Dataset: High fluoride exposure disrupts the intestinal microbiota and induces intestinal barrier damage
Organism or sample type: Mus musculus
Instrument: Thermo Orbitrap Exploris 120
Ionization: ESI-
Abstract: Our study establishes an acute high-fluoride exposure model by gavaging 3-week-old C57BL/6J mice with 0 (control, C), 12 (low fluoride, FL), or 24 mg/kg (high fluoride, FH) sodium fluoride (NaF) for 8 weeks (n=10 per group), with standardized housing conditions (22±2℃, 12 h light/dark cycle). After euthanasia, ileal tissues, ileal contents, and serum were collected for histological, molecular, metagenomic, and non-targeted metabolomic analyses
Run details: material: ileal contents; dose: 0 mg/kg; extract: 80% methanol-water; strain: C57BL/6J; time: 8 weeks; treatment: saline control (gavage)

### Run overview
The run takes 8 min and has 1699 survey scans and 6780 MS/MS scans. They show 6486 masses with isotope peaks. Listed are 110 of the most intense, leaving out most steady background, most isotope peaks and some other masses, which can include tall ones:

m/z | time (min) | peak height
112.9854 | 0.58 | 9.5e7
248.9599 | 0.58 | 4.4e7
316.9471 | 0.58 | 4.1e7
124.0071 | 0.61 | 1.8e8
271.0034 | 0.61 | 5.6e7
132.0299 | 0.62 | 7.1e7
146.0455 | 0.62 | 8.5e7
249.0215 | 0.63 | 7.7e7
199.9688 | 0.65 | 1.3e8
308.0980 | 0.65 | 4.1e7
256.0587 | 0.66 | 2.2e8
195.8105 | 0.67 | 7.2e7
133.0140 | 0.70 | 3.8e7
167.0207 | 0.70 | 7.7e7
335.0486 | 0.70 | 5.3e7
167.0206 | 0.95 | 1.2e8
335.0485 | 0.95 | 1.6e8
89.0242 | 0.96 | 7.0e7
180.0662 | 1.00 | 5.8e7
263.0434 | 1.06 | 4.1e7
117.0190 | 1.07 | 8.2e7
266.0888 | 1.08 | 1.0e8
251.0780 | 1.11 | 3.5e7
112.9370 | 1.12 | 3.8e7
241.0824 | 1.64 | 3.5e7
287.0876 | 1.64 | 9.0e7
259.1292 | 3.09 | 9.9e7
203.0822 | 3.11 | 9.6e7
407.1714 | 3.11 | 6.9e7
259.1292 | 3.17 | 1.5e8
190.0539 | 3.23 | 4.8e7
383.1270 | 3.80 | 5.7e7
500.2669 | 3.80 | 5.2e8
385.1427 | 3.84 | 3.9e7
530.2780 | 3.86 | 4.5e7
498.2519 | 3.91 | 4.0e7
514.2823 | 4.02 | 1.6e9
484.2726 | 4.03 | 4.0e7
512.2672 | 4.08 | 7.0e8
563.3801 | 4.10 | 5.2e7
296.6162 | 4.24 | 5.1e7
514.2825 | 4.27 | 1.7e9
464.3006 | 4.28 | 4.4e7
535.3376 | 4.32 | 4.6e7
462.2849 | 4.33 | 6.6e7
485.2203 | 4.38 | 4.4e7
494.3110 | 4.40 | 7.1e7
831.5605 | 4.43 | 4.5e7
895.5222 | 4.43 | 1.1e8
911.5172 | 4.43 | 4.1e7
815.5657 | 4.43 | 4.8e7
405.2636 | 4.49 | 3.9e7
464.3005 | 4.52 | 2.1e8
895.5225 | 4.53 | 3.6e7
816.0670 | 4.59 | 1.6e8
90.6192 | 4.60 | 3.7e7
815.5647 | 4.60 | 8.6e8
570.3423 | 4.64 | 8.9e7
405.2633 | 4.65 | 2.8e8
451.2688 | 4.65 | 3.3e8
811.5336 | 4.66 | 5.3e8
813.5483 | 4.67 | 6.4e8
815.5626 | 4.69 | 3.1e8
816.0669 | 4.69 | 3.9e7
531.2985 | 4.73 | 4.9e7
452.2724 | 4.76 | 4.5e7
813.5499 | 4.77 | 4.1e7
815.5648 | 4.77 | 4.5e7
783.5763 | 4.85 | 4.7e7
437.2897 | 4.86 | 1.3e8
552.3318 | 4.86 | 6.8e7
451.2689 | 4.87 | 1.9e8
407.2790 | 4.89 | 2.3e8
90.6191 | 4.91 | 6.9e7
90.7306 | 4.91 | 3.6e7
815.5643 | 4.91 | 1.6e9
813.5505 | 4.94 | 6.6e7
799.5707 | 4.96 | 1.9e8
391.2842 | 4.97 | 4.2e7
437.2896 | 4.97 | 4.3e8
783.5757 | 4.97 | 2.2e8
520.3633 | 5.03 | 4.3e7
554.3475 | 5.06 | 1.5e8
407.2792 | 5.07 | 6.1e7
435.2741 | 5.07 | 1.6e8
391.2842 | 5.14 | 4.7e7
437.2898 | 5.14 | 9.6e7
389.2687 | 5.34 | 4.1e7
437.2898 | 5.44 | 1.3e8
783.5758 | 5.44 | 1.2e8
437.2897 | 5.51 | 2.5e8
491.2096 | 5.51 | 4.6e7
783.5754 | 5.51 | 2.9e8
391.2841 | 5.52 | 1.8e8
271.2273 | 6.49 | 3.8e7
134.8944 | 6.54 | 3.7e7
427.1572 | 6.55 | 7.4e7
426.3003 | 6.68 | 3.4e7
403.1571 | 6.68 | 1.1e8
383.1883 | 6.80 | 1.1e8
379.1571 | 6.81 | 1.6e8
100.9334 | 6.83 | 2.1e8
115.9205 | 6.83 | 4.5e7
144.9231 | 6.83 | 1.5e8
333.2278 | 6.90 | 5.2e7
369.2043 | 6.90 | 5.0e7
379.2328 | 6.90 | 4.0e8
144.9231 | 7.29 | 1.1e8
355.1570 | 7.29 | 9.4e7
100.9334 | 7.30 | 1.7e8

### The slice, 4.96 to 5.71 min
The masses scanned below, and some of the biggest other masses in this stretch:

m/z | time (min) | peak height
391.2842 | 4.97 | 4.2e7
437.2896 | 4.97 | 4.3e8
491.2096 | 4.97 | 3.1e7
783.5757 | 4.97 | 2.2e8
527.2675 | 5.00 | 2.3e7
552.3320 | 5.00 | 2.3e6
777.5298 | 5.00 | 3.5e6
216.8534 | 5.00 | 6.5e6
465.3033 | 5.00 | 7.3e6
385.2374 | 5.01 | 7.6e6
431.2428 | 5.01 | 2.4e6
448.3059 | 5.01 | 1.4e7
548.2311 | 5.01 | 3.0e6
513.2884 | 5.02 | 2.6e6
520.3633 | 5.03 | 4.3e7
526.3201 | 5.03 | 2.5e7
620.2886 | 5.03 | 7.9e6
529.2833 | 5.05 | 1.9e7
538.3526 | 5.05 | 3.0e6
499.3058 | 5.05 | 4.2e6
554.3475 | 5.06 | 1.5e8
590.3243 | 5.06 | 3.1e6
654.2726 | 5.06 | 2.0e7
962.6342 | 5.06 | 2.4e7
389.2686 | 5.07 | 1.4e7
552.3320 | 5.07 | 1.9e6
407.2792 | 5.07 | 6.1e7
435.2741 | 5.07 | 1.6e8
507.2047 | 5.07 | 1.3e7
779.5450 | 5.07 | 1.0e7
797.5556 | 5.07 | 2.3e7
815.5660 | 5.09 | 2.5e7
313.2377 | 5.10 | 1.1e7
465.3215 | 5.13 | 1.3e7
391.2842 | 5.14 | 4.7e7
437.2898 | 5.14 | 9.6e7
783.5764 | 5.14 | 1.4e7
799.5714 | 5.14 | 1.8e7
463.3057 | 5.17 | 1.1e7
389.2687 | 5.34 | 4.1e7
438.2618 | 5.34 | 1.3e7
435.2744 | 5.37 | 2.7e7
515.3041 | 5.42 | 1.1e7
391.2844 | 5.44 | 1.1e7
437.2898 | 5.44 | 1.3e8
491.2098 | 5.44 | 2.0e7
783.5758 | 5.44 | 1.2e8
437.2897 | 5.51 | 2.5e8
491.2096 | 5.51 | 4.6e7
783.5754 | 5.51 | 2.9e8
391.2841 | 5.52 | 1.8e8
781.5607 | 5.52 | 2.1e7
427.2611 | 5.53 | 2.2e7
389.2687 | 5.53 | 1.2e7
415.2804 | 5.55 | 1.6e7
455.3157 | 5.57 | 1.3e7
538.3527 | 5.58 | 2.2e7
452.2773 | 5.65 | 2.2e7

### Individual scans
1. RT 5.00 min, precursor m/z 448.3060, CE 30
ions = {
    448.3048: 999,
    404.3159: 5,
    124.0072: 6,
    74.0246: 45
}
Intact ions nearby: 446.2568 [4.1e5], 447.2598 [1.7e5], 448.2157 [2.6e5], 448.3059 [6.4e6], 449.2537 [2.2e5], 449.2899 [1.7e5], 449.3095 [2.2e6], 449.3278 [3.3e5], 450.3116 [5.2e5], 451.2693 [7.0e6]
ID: Precursor loses CO2 to 404.3159. [M-H]- of C26H43NO5; probably Glycoursodeoxycholic acid, CC(CCC(=O)NCC(=O)O)C1CCC2C3C(O)CC4CC(O)CCC4(C)C3CCC12C or a near isomer. Estimated probability 0.80. Class: Steroids and steroid derivatives.

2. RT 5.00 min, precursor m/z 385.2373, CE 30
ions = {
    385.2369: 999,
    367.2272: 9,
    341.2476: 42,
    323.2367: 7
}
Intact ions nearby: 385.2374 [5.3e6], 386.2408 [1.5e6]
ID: C24H33O4-; most likely C24H34O4 as [M-H]-. No structure assigned. Estimated probability 0.94.
Ranked candidates for C24H34O4 [M-H]-: 12alpha-hydroxy-3-oxochola-4,6-dien-24-oate, CC(CCC(=O)O)C1CCC2C3C=CC4=CC(=O)CCC4(C)C3CC(O)C12C: 0.11; not listed: 0.89

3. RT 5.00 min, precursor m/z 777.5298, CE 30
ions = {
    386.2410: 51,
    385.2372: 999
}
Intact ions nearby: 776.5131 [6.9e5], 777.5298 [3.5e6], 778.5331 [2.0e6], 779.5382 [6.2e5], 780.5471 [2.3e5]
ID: Tentative composition C48H73O8-. This ion alone may not settle the call. Estimated probability 0.72.

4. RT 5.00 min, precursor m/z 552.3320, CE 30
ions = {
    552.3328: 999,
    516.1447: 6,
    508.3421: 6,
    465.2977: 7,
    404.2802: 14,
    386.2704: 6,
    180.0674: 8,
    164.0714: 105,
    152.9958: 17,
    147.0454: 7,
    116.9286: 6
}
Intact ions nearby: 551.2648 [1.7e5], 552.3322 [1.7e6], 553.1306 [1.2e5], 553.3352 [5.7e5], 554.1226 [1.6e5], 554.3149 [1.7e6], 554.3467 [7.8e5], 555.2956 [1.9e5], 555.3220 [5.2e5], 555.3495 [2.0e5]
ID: C33H46NO6-; most likely C33H47NO6 as [M-H]-. No structure assigned. Estimated probability 0.97. Class: Steroids and steroid derivatives.
Ranked candidates for C33H47NO6 [M-H]-: CC(CCC(=O)NC(Cc1ccccc1)C(=O)O)C1CCC2C3C(=O)C(O)C4CC(O)CCC4(C)C3CCC12C (in silico): 0.12; CC(CCC(=O)NC(Cc1ccccc1)C(=O)O)C1CCC2C3C(O)CC4CC(O)CCC4(C)C3CC(=O)C12C (in silico): 0.09; not listed: 0.79

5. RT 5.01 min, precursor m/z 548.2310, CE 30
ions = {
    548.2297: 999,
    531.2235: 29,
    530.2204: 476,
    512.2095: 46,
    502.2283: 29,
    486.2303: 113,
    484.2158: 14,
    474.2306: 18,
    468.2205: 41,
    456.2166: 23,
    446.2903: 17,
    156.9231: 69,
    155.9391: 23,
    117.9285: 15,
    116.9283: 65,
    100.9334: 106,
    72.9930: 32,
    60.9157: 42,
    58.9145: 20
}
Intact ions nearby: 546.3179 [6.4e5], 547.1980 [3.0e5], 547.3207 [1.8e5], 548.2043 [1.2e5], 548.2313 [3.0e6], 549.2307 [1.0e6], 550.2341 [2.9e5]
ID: Precursor loses H2O to 530.2204. Candidate ion formulas, none certain: C28H38NO8S- 0.76. Under C28H38NO8S-: peaks explained: 530.2204 C28H36NO7S-, 512.2095 C28H34NO6S-, 486.2303 C27H36NO5S-, 468.2205 C27H34NO4S-. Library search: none.

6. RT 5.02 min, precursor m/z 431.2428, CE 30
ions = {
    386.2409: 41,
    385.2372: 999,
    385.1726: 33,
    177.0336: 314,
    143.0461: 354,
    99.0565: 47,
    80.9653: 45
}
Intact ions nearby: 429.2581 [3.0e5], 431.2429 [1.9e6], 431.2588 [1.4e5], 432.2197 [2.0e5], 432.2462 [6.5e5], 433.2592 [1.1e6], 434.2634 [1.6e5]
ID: Comes out with scan 2, and together they fit one molecule, C24H34O4, as [M-H]- there and [M+HCOO]- here. The ion is then C25H35O6-.

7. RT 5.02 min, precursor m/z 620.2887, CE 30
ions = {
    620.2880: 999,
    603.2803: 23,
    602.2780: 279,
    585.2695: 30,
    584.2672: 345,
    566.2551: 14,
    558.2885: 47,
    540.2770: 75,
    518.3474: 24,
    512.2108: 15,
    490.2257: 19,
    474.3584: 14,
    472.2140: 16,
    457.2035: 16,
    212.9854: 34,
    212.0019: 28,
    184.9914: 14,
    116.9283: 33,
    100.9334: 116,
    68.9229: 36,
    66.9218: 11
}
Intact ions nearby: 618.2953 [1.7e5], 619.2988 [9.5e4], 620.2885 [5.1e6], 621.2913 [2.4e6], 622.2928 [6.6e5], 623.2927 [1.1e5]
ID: Precursor loses H2O to 602.2780, 2 H2O to 584.2672. No formula scored well. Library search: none.

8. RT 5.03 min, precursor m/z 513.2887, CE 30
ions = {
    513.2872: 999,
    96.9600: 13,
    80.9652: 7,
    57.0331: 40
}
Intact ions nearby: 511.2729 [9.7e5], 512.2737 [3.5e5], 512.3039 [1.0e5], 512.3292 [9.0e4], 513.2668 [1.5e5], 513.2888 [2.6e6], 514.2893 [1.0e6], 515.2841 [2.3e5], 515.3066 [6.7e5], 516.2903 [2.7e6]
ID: Fragments: 96.9600 HO4S-, 80.9652 HO3S-. Tentative composition C27H45O7S-.

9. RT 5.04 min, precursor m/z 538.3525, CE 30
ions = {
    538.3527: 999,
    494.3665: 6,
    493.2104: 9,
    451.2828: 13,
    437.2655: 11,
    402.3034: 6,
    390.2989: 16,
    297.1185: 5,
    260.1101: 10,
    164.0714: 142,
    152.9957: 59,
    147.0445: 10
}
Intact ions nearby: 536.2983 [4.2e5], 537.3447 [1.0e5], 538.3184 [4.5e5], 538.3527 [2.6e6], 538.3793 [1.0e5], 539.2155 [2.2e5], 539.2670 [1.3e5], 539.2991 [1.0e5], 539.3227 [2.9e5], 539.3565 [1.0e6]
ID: Peaks explained: 164.0714 C9H10NO2-, 147.0445 C9H7O2-. C33H48NO5-; most likely C33H49NO5 as [M-H]-. No structure assigned. Estimated probability 0.96.
Ranked candidates for C33H49NO5 [M-H]-: CC(CCC(=O)NC(CC(=O)O)c1ccccc1)C1CCC2C3C(O)CC4CC(O)CCC4(C)C3CCC12C: 0.10; Phe-DCA, CC(CCC(=O)NC(Cc1ccccc1)C(=O)O)C1CCC2C3CCC4CC(O)CCC4(C)C3CC(O)C12C: 0.07; Phenylalanine conjugated chenodeoxycholic acid, CC(CCC(=O)NC(Cc1ccccc1)C(=O)O)C1CCC2C3C(O)CC4CC(O)CCC4(C)C3CCC12C: 0.05; not listed: 0.78

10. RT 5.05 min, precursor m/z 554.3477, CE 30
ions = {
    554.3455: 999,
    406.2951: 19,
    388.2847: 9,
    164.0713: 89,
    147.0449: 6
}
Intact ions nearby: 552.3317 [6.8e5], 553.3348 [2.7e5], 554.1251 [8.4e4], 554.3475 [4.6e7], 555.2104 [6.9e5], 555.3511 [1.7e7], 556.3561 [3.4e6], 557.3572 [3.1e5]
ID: [M-H]- of C33H49NO6; probably Phe-CA, CC(CCC(=O)NC(Cc1ccccc1)C(=O)O)C1CCC2C3C(O)CC4CC(O)CCC4(C)C3CC(O)C12C or a near isomer. Estimated probability 0.87. Class: Steroids and steroid derivatives.
Ranked candidates for C33H49NO6 [M-H]-: Phe-CA, CC(CCC(=O)NC(Cc1ccccc1)C(=O)O)C1CCC2C3C(O)CC4CC(O)CCC4(C)C3CC(O)C12C: 0.14; not listed: 0.86

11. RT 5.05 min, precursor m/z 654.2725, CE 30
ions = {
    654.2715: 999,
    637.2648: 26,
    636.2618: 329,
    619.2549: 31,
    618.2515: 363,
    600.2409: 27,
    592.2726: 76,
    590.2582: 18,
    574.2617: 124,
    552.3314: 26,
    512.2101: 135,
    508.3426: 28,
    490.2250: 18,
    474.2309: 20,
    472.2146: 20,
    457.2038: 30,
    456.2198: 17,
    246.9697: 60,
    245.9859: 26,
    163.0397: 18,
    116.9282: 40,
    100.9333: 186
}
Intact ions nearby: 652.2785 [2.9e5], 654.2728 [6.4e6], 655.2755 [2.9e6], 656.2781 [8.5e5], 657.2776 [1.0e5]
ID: Precursor loses H2O to 636.2618, 2 H2O to 618.2515. No formula scored well. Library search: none.

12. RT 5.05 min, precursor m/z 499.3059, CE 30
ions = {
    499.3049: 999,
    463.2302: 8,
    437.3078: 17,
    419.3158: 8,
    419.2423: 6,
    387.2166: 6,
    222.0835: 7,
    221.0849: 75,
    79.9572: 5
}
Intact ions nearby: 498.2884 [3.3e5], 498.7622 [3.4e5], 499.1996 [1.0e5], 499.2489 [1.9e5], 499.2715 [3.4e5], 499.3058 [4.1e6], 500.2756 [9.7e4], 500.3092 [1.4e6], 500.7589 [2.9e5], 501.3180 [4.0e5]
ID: Ion formula C30H43O6-; adduct and structure open. This scan alone may not settle the call.

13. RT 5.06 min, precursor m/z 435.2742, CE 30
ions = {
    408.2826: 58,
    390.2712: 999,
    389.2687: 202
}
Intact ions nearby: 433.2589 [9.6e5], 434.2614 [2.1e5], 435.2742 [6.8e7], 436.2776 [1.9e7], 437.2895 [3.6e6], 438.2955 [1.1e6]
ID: Precursor loses CH2O2 to 389.2687. Tentative composition C25H39O6-. Much of the strong signal is not assigned to this ion.

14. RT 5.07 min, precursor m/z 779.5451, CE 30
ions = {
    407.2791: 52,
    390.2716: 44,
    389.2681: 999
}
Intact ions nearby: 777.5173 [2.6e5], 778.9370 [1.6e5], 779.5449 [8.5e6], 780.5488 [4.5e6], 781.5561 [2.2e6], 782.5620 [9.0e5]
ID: Appears at about the same time as scan 13, and the two masses fit one molecule, C24H38O4, as [M+HCOO]- there and [2M-H]- here. That would make the ion C48H75O8-.

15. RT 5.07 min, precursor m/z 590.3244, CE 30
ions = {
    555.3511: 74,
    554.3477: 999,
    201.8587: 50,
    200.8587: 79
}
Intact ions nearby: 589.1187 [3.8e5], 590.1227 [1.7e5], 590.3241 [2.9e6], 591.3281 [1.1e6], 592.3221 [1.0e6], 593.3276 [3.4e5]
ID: Elutes with scan 10, and the two masses fit one molecule, C33H49NO6, as [M-H]- there and [M+Cl]- here. Precursor loses HCl to 554.3477. [M+Cl]- of C33H49NO6; probably Phe-CA, CC(CCC(=O)NC(Cc1ccccc1)C(=O)O)C1CCC2C3C(O)CC4CC(O)CCC4(C)C3CC(O)C12C or a near isomer. Estimated probability 0.87. Class: Steroids and steroid derivatives.
Ranked candidates for C33H49NO6 [M+Cl]-: Phe-CA, CC(CCC(=O)NC(Cc1ccccc1)C(=O)O)C1CCC2C3C(O)CC4CC(O)CCC4(C)C3CC(O)C12C: 0.31; not listed: 0.69

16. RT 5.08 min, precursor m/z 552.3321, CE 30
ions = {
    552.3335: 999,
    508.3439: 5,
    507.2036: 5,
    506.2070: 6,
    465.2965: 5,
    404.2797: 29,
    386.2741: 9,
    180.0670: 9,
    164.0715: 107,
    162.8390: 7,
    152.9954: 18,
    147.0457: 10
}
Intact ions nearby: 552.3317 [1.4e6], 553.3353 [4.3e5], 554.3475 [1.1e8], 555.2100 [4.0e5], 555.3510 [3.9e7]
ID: C33H46NO6-; most likely C33H47NO6 as [M-H]-. No structure assigned. Estimated probability 0.96. Class: Steroids and steroid derivatives.
Ranked candidates for C33H47NO6 [M-H]-: CC(CCC(=O)NC(Cc1ccccc1)C(=O)O)C1CCC2C3C(=O)C(O)C4CC(O)CCC4(C)C3CCC12C (in silico): 0.12; CC(CCC(=O)NC(Cc1ccccc1)C(=O)O)C1CCC2C3C(O)CC4CC(O)CCC4(C)C3CC(=O)C12C (in silico): 0.09; not listed: 0.79

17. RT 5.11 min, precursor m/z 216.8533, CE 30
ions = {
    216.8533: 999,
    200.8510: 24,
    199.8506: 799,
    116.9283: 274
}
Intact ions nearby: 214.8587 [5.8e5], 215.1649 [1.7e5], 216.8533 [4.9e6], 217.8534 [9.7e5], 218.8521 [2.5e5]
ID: Reads as inorganic or metal-containing ion. Estimated probability 0.80.

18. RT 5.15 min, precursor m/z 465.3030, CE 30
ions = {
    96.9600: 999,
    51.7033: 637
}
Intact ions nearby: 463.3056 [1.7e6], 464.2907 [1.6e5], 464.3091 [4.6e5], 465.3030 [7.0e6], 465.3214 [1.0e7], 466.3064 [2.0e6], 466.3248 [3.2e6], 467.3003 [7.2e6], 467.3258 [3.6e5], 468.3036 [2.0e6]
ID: C27H45O4S-; most likely C27H46O4S as [M-H]-. No structure assigned. Estimated probability 0.78. Class: Steroids and steroid derivatives. This scan alone may not settle the call. The spectrum may be mixed.
Ranked candidates for C27H46O4S [M-H]-: cholesterol sulfate, CC(C)CCCC(C)C1CCC2C3CC=C4CC(OS(=O)(=O)O)CCC4(C)C3CCC12C: 0.32; CC(C)CCCC(C)C1CCC2C3CC=C4C(OS(=O)(=O)O)CCCC4(C)C3CCC12C: 0.12; CC(CCC(C)(C)C)C1CCC2C3CC=C4CC(OS(=O)(=O)O)CCC4(C)C3CCC12C: 0.08; CC(C)CCCC(C)C1CC2C3CC=C4CC(OS(=O)(=O)O)CCC4(C)C3CCC2(C)C1: 0.06; CC(C)CCCC(C)C1CCC2C3CC=C4CCCC(OS(=O)(=O)O)C4(C)C3CCC12C: 0.04; not listed: 0.38

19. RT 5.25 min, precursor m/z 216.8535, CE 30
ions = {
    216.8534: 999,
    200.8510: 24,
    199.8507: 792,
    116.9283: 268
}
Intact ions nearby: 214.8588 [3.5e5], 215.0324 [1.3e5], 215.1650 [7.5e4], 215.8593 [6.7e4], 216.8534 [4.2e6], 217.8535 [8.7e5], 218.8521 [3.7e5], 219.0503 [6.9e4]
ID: Reads as inorganic or metal-containing ion. Estimated probability 0.80.

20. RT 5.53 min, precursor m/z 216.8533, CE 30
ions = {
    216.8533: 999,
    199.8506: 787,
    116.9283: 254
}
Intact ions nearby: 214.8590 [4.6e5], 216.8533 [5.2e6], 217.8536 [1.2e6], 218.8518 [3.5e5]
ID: Reads as inorganic or metal-containing ion. Estimated probability 0.80.

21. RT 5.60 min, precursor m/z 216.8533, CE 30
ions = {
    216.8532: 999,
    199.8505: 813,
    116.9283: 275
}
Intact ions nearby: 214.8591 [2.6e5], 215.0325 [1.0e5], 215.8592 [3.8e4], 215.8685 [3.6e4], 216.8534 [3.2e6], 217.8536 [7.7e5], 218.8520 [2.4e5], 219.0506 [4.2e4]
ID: Reads as inorganic or metal-containing ion. Estimated probability 0.80.

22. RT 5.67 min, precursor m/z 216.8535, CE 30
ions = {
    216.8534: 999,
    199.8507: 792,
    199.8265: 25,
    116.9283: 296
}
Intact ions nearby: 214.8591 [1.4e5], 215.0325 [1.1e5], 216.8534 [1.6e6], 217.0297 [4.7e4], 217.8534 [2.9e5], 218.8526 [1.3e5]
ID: Reads as inorganic or metal-containing ion. Estimated probability 0.80.

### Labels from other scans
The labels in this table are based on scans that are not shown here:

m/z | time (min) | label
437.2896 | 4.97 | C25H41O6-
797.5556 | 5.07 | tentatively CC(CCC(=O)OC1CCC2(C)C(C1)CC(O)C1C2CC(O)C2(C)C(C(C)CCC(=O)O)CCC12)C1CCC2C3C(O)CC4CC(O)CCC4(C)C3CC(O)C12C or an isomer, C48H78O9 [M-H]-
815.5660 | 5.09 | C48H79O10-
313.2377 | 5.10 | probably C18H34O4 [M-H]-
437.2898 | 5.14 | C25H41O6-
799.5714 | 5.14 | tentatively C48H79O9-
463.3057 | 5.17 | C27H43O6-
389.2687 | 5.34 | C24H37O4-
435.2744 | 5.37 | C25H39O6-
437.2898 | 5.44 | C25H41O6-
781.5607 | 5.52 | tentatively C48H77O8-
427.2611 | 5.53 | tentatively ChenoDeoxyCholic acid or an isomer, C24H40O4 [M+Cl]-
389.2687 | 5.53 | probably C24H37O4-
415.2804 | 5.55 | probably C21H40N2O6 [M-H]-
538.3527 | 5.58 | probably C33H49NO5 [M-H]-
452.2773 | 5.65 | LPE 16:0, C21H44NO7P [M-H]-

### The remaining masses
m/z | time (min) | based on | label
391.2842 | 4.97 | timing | probably [M-H]- of the molecule that gives 437.2896 (C24H40O4)
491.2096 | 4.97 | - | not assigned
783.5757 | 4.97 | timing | probably [2M-H]- of the molecule that gives 437.2896 (C24H40O4)
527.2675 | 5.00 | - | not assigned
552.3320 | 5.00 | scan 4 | probably C33H47NO6 [M-H]-
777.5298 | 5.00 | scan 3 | tentatively C48H73O8-
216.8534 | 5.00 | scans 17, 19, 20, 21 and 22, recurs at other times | probably an inorganic or metal-containing ion (perhaps background, or a peak's tail)
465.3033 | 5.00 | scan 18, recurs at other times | probably C27H46O4S [M-H]- (the spectrum may be mixed) (perhaps background, or a peak's tail)
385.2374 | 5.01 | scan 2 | probably C24H34O4 [M-H]-
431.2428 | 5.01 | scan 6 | tentatively C25H35O6-
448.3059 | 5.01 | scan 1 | likely Glycoursodeoxycholic acid or an isomer, C26H43NO5 [M-H]-
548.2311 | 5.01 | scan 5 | not assigned
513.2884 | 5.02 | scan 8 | tentatively C27H45O7S-
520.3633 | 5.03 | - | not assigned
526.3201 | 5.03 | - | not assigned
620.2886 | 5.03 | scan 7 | not assigned
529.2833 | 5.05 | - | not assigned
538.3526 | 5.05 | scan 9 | probably C33H49NO5 [M-H]-
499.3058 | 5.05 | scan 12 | probably C30H43O6-
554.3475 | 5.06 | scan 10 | likely Phe-CA or an isomer, C33H49NO6 [M-H]-
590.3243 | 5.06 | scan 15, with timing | probably [M+Cl]- of the molecule that gives 554.3475 (likely Phe-CA or an isomer)
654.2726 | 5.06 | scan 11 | not assigned
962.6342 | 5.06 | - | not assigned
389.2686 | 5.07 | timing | probably [M-H]- of the molecule that gives 435.2741 (tentatively C24H38O4)
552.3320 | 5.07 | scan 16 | probably C33H47NO6 [M-H]-
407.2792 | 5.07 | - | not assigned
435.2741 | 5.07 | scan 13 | tentatively C25H39O6- (the spectrum may be mixed), which with 389.2686 and 779.5450 fits [M+HCOO]- of C24H38O4
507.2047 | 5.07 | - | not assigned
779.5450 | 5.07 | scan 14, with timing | probably [2M-H]- of the molecule that gives 435.2741 (tentatively C24H38O4)
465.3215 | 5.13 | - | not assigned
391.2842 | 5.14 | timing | probably [M-H]- of the molecule that gives 437.2898 (C24H40O4)
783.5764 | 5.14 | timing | probably [2M-H]- of the molecule that gives 437.2898 (C24H40O4)
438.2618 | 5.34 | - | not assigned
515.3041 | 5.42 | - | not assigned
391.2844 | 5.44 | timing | probably [M-H]- of the molecule that gives 437.2898 (C24H40O4)
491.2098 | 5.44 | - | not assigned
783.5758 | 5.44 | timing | probably [2M-H]- of the molecule that gives 437.2898 (C24H40O4)
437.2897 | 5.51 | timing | probably [M+HCOO]- of the molecule that gives 427.2611 (tentatively ChenoDeoxyCholic acid or an isomer)
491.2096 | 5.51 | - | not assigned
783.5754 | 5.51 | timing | probably [2M-H]- of the molecule that gives 427.2611 (tentatively ChenoDeoxyCholic acid or an isomer)
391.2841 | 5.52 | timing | probably [M-H]- of the molecule that gives 427.2611 (tentatively ChenoDeoxyCholic acid or an isomer)
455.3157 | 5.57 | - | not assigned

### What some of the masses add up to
- At 4.97 min, 3 masses probably come from one molecule, C24H40O4: 437.2896 [M+HCOO]-, 391.2842 [M-H]- and 783.5757 [2M-H]-.
- At 5.06 min, 2 masses probably come from one molecule, likely Phe-CA or an isomer (C33H49NO6): 554.3475 [M-H]- and 590.3243 [M+Cl]-.
- At 5.07 min, 3 masses probably come from one molecule, C24H38O4: 435.2741 [M+HCOO]-, 389.2686 [M-H]- and 779.5450 [2M-H]-.
- At 5.14 min, 3 masses probably come from one molecule, C24H40O4: 437.2898 [M+HCOO]-, 391.2842 [M-H]- and 783.5764 [2M-H]-.
- At 5.44 min, 3 masses probably come from one molecule, C24H40O4: 437.2898 [M+HCOO]-, 391.2844 [M-H]- and 783.5758 [2M-H]-.
- At 5.53 min, 4 masses probably come from one molecule, tentatively ChenoDeoxyCholic acid or an isomer (C24H40O4): 427.2611 [M+Cl]-, 391.2841 [M-H]-, 437.2897 [M+HCOO]- and 783.5754 [2M-H]-.